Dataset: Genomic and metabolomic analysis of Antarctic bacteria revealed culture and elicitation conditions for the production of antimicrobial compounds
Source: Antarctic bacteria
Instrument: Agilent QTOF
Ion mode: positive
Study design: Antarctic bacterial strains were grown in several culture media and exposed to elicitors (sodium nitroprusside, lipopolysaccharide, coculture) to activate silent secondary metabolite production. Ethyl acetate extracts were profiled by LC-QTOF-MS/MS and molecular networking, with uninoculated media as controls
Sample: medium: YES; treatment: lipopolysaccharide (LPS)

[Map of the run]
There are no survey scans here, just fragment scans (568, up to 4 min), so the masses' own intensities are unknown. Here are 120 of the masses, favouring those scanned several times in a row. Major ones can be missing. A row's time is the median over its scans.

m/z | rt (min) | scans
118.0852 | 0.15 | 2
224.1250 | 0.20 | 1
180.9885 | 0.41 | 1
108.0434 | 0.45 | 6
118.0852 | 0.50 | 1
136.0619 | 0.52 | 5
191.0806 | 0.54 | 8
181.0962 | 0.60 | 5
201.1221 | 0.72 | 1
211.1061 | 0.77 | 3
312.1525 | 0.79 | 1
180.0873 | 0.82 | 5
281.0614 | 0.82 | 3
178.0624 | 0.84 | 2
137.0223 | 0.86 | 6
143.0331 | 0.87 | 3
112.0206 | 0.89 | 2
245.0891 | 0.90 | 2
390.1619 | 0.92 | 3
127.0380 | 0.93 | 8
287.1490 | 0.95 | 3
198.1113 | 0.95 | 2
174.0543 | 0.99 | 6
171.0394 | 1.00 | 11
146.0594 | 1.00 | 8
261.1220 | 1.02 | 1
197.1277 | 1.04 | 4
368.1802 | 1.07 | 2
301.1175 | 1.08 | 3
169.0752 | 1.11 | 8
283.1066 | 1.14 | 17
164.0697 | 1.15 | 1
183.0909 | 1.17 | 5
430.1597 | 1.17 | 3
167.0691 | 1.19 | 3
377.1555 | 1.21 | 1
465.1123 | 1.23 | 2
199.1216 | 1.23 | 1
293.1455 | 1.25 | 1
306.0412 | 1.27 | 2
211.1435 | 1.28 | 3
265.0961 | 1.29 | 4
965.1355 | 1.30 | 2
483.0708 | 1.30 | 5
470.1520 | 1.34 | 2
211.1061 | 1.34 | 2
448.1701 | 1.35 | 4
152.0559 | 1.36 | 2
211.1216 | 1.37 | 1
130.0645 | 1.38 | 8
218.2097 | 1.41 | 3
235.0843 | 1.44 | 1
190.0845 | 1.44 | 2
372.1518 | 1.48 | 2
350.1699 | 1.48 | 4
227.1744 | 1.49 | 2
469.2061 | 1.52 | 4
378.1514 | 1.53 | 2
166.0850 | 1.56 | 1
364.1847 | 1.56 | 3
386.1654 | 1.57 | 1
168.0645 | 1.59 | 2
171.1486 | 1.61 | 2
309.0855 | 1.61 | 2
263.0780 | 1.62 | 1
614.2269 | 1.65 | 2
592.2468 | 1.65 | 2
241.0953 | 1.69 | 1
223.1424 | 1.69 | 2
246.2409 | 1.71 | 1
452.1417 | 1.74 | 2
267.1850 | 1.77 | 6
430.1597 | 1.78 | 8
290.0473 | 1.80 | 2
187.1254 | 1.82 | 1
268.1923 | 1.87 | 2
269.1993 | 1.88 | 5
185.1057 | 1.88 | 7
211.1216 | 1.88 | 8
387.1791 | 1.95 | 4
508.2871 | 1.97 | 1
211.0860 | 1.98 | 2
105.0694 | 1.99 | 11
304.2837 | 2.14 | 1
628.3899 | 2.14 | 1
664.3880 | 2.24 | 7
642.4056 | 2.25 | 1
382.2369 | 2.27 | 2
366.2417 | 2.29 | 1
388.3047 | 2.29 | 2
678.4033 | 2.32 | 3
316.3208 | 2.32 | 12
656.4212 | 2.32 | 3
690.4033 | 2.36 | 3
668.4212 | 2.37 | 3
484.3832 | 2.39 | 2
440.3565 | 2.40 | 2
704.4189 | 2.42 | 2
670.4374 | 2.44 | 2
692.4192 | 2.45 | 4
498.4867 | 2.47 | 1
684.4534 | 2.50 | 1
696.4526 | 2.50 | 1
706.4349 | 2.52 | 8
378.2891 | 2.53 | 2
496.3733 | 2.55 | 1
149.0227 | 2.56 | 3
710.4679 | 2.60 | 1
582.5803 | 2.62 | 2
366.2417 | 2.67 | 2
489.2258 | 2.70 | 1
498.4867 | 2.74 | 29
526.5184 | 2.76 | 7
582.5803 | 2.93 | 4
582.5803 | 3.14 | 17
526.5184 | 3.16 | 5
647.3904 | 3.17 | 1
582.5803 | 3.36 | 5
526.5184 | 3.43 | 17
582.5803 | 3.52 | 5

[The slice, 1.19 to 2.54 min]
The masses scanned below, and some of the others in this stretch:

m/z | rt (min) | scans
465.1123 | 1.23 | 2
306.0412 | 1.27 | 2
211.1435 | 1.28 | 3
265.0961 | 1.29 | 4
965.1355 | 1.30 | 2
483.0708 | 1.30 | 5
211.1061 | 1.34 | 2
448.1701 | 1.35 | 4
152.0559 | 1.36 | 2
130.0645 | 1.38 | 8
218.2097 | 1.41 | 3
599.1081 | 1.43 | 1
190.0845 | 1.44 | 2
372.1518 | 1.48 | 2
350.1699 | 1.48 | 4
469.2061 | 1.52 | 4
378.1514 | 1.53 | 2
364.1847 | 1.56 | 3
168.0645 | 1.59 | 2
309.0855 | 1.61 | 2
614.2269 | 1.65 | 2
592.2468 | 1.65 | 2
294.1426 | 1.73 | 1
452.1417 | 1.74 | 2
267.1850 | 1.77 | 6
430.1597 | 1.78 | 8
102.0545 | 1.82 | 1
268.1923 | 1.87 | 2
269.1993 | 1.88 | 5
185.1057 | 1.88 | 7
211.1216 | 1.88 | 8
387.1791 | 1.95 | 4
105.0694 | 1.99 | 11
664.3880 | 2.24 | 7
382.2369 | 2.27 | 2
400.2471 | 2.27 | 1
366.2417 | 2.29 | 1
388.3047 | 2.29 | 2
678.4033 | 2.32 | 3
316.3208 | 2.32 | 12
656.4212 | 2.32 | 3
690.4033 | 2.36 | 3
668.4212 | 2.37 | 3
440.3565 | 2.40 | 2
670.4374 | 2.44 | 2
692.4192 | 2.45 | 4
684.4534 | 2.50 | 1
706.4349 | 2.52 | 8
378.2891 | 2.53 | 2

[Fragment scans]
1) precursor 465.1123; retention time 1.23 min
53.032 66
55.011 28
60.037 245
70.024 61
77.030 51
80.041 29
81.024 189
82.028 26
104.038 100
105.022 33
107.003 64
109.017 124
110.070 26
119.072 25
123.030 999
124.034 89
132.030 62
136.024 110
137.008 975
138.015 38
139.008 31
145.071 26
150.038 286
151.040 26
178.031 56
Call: Best ion formula, uncertain: C20H21N2O11+. This scan alone may not settle the call.
Annotated peaks: 150.038: C4H8NO5+; 137.008: C3H5O6+; 136.024: C3H6NO5+; 132.030: C4H6NO4+

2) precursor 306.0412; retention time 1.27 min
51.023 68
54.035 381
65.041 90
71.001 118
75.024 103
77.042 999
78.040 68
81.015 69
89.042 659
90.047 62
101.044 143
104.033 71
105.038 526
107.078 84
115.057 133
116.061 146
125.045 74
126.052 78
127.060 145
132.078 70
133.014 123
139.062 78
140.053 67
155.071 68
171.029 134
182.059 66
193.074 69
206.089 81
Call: Fragments with one fitting formula: 104.033 C3H6NO3+, 51.023 C4H3+. No confident formula. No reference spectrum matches.

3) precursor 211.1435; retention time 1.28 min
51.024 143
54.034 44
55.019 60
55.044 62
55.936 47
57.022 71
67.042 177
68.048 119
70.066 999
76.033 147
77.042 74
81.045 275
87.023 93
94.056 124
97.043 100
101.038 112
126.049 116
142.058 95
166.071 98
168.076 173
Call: Ion C11H19N2O2+, likely [M+H]+ of C11H18N2O2; structure open.
Annotated peaks: 101.038: C8H5+; 81.045: C4H5N2+ (loss of C7H14O2); 70.066: C4H8N+ (loss of C7H11NO2); 68.048: C4H6N+ (loss of C7H13NO2); 55.019: C3H3O+ (loss of C8H16N2O); 54.034: C3H4N+ (loss of C8H15NO2); 51.024: C4H3+ (loss of C7H16N2O2)

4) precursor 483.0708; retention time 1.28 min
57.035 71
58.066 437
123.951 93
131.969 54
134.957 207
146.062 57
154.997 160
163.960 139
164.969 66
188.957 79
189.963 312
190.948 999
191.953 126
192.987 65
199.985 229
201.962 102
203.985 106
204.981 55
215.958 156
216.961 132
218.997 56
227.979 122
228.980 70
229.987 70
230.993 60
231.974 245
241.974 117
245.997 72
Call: Likely inorganic or metal-containing ion. This scan alone may not settle the call.

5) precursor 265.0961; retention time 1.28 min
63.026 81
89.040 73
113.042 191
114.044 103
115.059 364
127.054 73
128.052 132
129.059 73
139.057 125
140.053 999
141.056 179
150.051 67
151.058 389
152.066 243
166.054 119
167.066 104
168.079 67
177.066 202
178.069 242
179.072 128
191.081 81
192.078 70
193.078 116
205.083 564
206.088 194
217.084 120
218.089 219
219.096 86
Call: Ion C16H13N2O2+, likely [M+H]+ of C16H12N2O2; structure open. Some main peaks are unassigned, so the spectrum may be mixed.

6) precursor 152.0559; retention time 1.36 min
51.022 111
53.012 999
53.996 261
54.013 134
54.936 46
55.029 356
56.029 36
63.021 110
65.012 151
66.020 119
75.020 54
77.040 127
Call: The ion is C5H6N5O+.
Annotated peaks: 65.012: C3HN2+ (loss of C2H5N3O); 55.029: C2H3N2+ (loss of C3H3N3O); 53.996: C2NO+ (loss of C3H6N4); 53.012: C2HN2+ (loss of C3H5N3O)

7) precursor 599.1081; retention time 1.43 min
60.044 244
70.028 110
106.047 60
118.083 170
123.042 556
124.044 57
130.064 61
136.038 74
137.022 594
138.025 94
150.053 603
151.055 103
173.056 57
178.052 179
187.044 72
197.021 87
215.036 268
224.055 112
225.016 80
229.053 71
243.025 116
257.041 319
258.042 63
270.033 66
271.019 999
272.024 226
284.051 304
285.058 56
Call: Fragments with one fitting formula: 70.028 C3H4NO+, 60.044 C2H6NO+. No confident formula. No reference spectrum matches.

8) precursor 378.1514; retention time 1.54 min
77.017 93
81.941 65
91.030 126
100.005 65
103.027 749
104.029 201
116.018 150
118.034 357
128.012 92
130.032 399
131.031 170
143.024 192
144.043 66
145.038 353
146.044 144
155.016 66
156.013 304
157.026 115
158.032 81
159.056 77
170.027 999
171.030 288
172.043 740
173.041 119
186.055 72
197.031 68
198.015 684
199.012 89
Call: No confident formula. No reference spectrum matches.

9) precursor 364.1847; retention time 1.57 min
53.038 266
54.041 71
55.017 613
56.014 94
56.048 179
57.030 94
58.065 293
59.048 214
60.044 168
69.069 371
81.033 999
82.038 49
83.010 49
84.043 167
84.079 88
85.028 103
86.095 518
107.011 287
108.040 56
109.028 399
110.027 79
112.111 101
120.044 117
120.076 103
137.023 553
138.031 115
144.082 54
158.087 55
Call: Best ion formula, uncertain: C18H26N3O5+. Another ion of the same compound would help confirm this.
Annotated peaks: 144.082: C10H10N+; 137.023: C7H5O3+; 120.076: C3H10N3O2+; 120.044: C7H6NO+; 112.111: C7H14N+; 109.028: C6H5O2+; 86.095: C5H12N+; 85.028: C4H5O2+; 84.079: C5H10N+; 84.043: C4H6NO+; 81.033: C5H5O+; 69.069: C5H9+; 60.044: C2H6NO+; 58.065: C3H8N+; 56.048: C3H6N+; 56.014: C2H2NO+; 55.017: C3H3O+; 53.038: C4H5+

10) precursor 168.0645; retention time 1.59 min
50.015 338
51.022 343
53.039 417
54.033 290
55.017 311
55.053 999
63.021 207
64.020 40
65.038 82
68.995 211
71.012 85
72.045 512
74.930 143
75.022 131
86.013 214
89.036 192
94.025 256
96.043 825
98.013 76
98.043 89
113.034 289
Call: Ion C8H10NO3+, likely [M+H]+ of C8H9NO3; structure open.
Annotated peaks: 96.043: C5H6NO+ (loss of C3H4O2); 72.045: C3H6NO+ (loss of C5H4O2); 71.012: C3H3O2+ (loss of C5H7NO); 65.038: C5H5+ (loss of C3H5NO3); 63.021: C5H3+ (loss of C3H7NO3); 55.053: C4H7+ (loss of C4H3NO3); 55.017: C3H3O+ (loss of C5H7NO2); 54.033: C3H4N+ (loss of C5H6O3); 53.039: C4H5+ (loss of C4H5NO3); 51.022: C4H3+ (loss of C4H7NO3)

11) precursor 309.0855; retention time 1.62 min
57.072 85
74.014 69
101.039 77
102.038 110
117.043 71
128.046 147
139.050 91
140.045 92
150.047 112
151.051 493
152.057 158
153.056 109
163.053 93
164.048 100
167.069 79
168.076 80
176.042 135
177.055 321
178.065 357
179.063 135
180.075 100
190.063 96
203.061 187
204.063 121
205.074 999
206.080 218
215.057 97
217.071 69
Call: Ion C17H13N2O4+, likely [M+H]+ of C17H12N2O4; structure open.
Annotated peaks: 205.074: C14H9N2+ (loss of C3H4O4); 190.063: C14H8N+ (loss of C3H5NO4); 178.065: C13H8N+ (loss of C4H5NO4); 177.055: C10H9O3+ (loss of C7H4N2O); 163.053: C13H7+ (loss of C4H6N2O4); 139.050: C6H7N2O2+ (loss of C11H6O2); 117.043: C7H5N2+ (loss of C10H8O4); 101.039: C8H5+
Ranked candidates for C17H12N2O4 [M+H]+: Flazin, O=C(O)c1cc2c([nH]c3ccccc32)c(-c2ccc(CO)o2)n1, p=0.36; O=C(O)C(=Cc1c[nH]c2ncccc12)c1ccc2c(c1)OCO2, p=0.04; not listed, p=0.60

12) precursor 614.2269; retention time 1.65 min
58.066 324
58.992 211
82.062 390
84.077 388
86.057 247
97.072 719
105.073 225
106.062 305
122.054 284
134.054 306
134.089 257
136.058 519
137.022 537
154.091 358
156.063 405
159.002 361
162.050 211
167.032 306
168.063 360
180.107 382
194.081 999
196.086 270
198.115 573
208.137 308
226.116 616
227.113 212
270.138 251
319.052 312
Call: Fragments with one fitting formula: 58.066 C3H8N+. No confident formula. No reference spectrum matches.

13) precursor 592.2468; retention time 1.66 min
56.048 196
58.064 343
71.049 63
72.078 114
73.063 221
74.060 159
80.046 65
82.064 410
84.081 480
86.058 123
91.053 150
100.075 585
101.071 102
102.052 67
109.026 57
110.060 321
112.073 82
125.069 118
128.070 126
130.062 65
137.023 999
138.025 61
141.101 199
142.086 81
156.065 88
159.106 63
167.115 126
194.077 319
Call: Fragments with one fitting formula: 101.071 C4H9N2O+, 86.058 C4H8NO+, 84.081 C5H10N+, 74.060 C3H8NO+, 58.064 C3H8N+, 56.048 C3H6N+. Commonly read as 84.081 (lysine or pipecolate immonium), though other structures fit. No confident formula. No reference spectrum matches.

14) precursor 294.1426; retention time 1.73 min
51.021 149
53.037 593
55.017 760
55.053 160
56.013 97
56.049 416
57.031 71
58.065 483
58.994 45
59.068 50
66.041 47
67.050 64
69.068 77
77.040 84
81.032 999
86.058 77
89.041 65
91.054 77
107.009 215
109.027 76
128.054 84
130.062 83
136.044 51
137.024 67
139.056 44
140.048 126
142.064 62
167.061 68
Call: Fragments with one fitting formula: 91.054 C7H7+, 58.065 C3H8N+, 56.049 C3H6N+, 56.013 C2H2NO+, 55.053 C4H7+, 55.017 C3H3O+. Ranked ion formulas (unconfirmed): C14H20N3O4+ 0.32. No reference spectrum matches.

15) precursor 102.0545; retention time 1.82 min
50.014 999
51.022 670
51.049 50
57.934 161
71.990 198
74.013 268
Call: Best ion formula, uncertain: C4H8NO2+.

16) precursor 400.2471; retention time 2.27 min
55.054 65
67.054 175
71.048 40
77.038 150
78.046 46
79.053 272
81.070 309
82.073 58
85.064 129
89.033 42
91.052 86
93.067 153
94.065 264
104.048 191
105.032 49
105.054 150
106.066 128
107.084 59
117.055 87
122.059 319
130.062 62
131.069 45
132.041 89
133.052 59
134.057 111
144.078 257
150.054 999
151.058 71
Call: Ranked ion formulas (unconfirmed): C24H34NO4+ 0.57. If right, neutral C24H33NO4, [M+H]+. Under C24H34NO4+: assigned ions: 150.054 C8H8NO2+, 131.069 C6H11O3+, 122.059 C7H8NO+, 117.055 C5H9O3+, 107.084 C8H11+, 106.066 C7H8N+, 105.054 C4H9O3+, 105.032 C7H5O+, 104.048 C7H6N+, 94.065 C6H8N+, 85.064 C5H9O+, 81.070 C6H9+, 79.053 C6H7+, 77.038 C6H5+, 67.054 C5H7+, 55.054 C4H7+. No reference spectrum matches.

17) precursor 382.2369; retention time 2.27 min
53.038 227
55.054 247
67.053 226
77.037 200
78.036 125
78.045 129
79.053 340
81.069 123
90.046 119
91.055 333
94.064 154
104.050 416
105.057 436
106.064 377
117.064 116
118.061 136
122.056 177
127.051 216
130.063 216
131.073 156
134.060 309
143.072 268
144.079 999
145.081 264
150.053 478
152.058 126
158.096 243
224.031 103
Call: Best ion formula, uncertain: C24H32NO3+.
Annotated peaks: 158.096: C11H12N+; 150.053: C8H8NO2+; 144.079: C10H10N+; 134.060: C8H8NO+; 106.064: C7H8N+; 104.050: C7H6N+; 94.064: C6H8N+; 91.055: C7H7+; 81.069: C6H9+; 79.053: C6H7+; 77.037: C6H5+; 67.053: C5H7+; 55.054: C4H7+; 53.038: C4H5+

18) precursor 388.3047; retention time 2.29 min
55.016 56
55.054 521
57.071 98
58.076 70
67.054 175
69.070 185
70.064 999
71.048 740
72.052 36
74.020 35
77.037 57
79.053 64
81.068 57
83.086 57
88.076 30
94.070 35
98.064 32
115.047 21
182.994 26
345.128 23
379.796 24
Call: Ion C21H42NO5+, likely [M+H]+ of C21H41NO5; structure open.
Annotated peaks: 83.086: C6H11+; 81.068: C6H9+; 79.053: C6H7+; 77.037: C6H5+; 71.048: C4H7O+; 70.064: C4H8N+; 69.070: C5H9+; 67.054: C5H7+; 57.071: C4H9+; 55.054: C4H7+; 55.016: C3H3O+

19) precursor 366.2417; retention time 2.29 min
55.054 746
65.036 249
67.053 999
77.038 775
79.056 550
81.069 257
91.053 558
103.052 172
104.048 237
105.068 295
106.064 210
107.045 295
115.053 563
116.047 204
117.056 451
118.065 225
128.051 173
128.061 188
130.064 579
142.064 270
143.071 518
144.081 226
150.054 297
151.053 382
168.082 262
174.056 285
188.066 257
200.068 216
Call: The ion is C24H32NO2+.
Annotated peaks: 200.068: C12H10NO2+ (loss of C12H22); 174.056: C10H8NO2+ (loss of C14H24); 151.053: C12H7+; 150.054: C8H8NO2+; 144.081: C10H10N+; 142.064: C10H8N+; 130.064: C9H8N+; 118.065: C8H8N+; 115.053: C9H7+; 106.064: C7H8N+; 104.048: C7H6N+; 91.053: C7H7+; 81.069: C6H9+; 77.038: C6H5+; 67.053: C5H7+; 55.054: C4H7+

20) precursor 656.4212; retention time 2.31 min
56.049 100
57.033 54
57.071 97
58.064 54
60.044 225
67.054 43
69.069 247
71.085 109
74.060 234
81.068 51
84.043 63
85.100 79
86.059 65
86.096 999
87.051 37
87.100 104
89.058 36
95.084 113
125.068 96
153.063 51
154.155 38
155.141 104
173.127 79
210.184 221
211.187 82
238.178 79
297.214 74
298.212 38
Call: The ion is C32H58N5O9+. Likely class: Peptidomimetics.
Annotated peaks: 210.184: C13H24NO+; 173.127: C8H17N2O2+; 95.084: C7H11+; 86.096: C5H12N+; 86.059: C4H8NO+; 85.100: C6H13+; 84.043: C4H6NO+; 74.060: C3H8NO+; 71.085: C5H11+; 69.069: C5H9+; 67.054: C5H7+; 60.044: C2H6NO+; 58.064: C3H8N+; 57.071: C4H9+; 57.033: C3H5O+; 56.049: C3H6N+

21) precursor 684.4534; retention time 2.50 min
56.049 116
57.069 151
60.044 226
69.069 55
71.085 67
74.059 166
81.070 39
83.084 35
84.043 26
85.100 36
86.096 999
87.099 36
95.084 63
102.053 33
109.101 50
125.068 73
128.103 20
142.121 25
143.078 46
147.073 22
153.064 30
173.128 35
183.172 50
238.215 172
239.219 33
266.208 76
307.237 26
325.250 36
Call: The ion is C34H62N5O9+.
Annotated peaks: 238.215: C15H28NO+; 109.101: C8H13+; 95.084: C7H11+; 86.096: C5H12N+; 74.059: C3H8NO+; 71.085: C5H11+; 69.069: C5H9+; 60.044: C2H6NO+; 57.069: C4H9+; 56.049: C3H6N+

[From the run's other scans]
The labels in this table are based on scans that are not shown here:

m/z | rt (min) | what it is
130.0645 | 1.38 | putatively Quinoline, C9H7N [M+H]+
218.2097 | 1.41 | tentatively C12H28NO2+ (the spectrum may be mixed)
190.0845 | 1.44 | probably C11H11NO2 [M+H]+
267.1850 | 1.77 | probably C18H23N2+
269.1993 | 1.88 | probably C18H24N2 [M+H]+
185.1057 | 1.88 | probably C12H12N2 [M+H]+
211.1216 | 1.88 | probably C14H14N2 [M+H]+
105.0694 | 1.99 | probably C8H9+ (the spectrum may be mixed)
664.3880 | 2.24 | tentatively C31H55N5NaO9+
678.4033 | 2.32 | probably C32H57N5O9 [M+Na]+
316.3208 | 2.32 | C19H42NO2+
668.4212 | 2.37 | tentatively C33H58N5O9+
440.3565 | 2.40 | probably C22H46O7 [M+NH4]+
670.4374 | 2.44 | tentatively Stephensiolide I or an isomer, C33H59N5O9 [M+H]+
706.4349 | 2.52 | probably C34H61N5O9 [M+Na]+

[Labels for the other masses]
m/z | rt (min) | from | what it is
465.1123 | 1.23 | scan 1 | tentatively C20H21N2O11+
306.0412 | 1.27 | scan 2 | unlabelled
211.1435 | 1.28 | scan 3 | probably C11H18N2O2 [M+H]+
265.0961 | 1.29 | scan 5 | probably C16H12N2O2 [M+H]+ (the spectrum may be mixed)
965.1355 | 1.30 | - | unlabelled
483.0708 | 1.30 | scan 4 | probably an inorganic or metal-containing ion
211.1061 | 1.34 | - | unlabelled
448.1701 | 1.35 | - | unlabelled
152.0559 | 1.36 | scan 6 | C5H6N5O+
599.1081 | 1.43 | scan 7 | unlabelled
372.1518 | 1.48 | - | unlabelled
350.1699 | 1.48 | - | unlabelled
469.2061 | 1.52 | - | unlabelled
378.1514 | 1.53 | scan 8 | unlabelled
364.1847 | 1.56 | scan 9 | tentatively C18H26N3O5+
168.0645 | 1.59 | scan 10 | probably C8H9NO3 [M+H]+
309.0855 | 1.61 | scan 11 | probably C17H12N2O4 [M+H]+
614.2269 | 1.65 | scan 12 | unlabelled
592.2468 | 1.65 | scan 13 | unlabelled
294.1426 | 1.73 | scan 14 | unlabelled
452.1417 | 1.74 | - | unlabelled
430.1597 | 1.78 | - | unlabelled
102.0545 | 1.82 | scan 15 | tentatively C4H8NO2+
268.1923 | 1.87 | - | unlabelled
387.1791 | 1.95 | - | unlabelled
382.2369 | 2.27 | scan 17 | tentatively C24H32NO3+
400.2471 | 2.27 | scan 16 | unlabelled
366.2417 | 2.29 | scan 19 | C24H32NO2+
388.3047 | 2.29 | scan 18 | probably C21H41NO5 [M+H]+
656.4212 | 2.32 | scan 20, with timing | probably [M+H]+ of the molecule that gives 678.4033 (C32H57N5O9)
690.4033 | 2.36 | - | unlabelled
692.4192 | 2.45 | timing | probably [M+Na]+ of the molecule that gives 670.4374 (tentatively Stephensiolide I or an isomer)
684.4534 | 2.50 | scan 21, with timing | probably [M+H]+ of the molecule that gives 706.4349 (C34H61N5O9)
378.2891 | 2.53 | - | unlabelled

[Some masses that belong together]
- At 2.32 min, 2 masses probably come from one molecule, C32H57N5O9: 678.4033 [M+Na]+ and 656.4212 [M+H]+.
- At 2.44 min, 2 masses probably come from one molecule, tentatively Stephensiolide I or an isomer (C33H59N5O9): 670.4374 [M+H]+ and 692.4192 [M+Na]+.
- At 2.52 min, 2 masses probably come from one molecule, C34H61N5O9: 706.4349 [M+Na]+ and 684.4534 [M+H]+.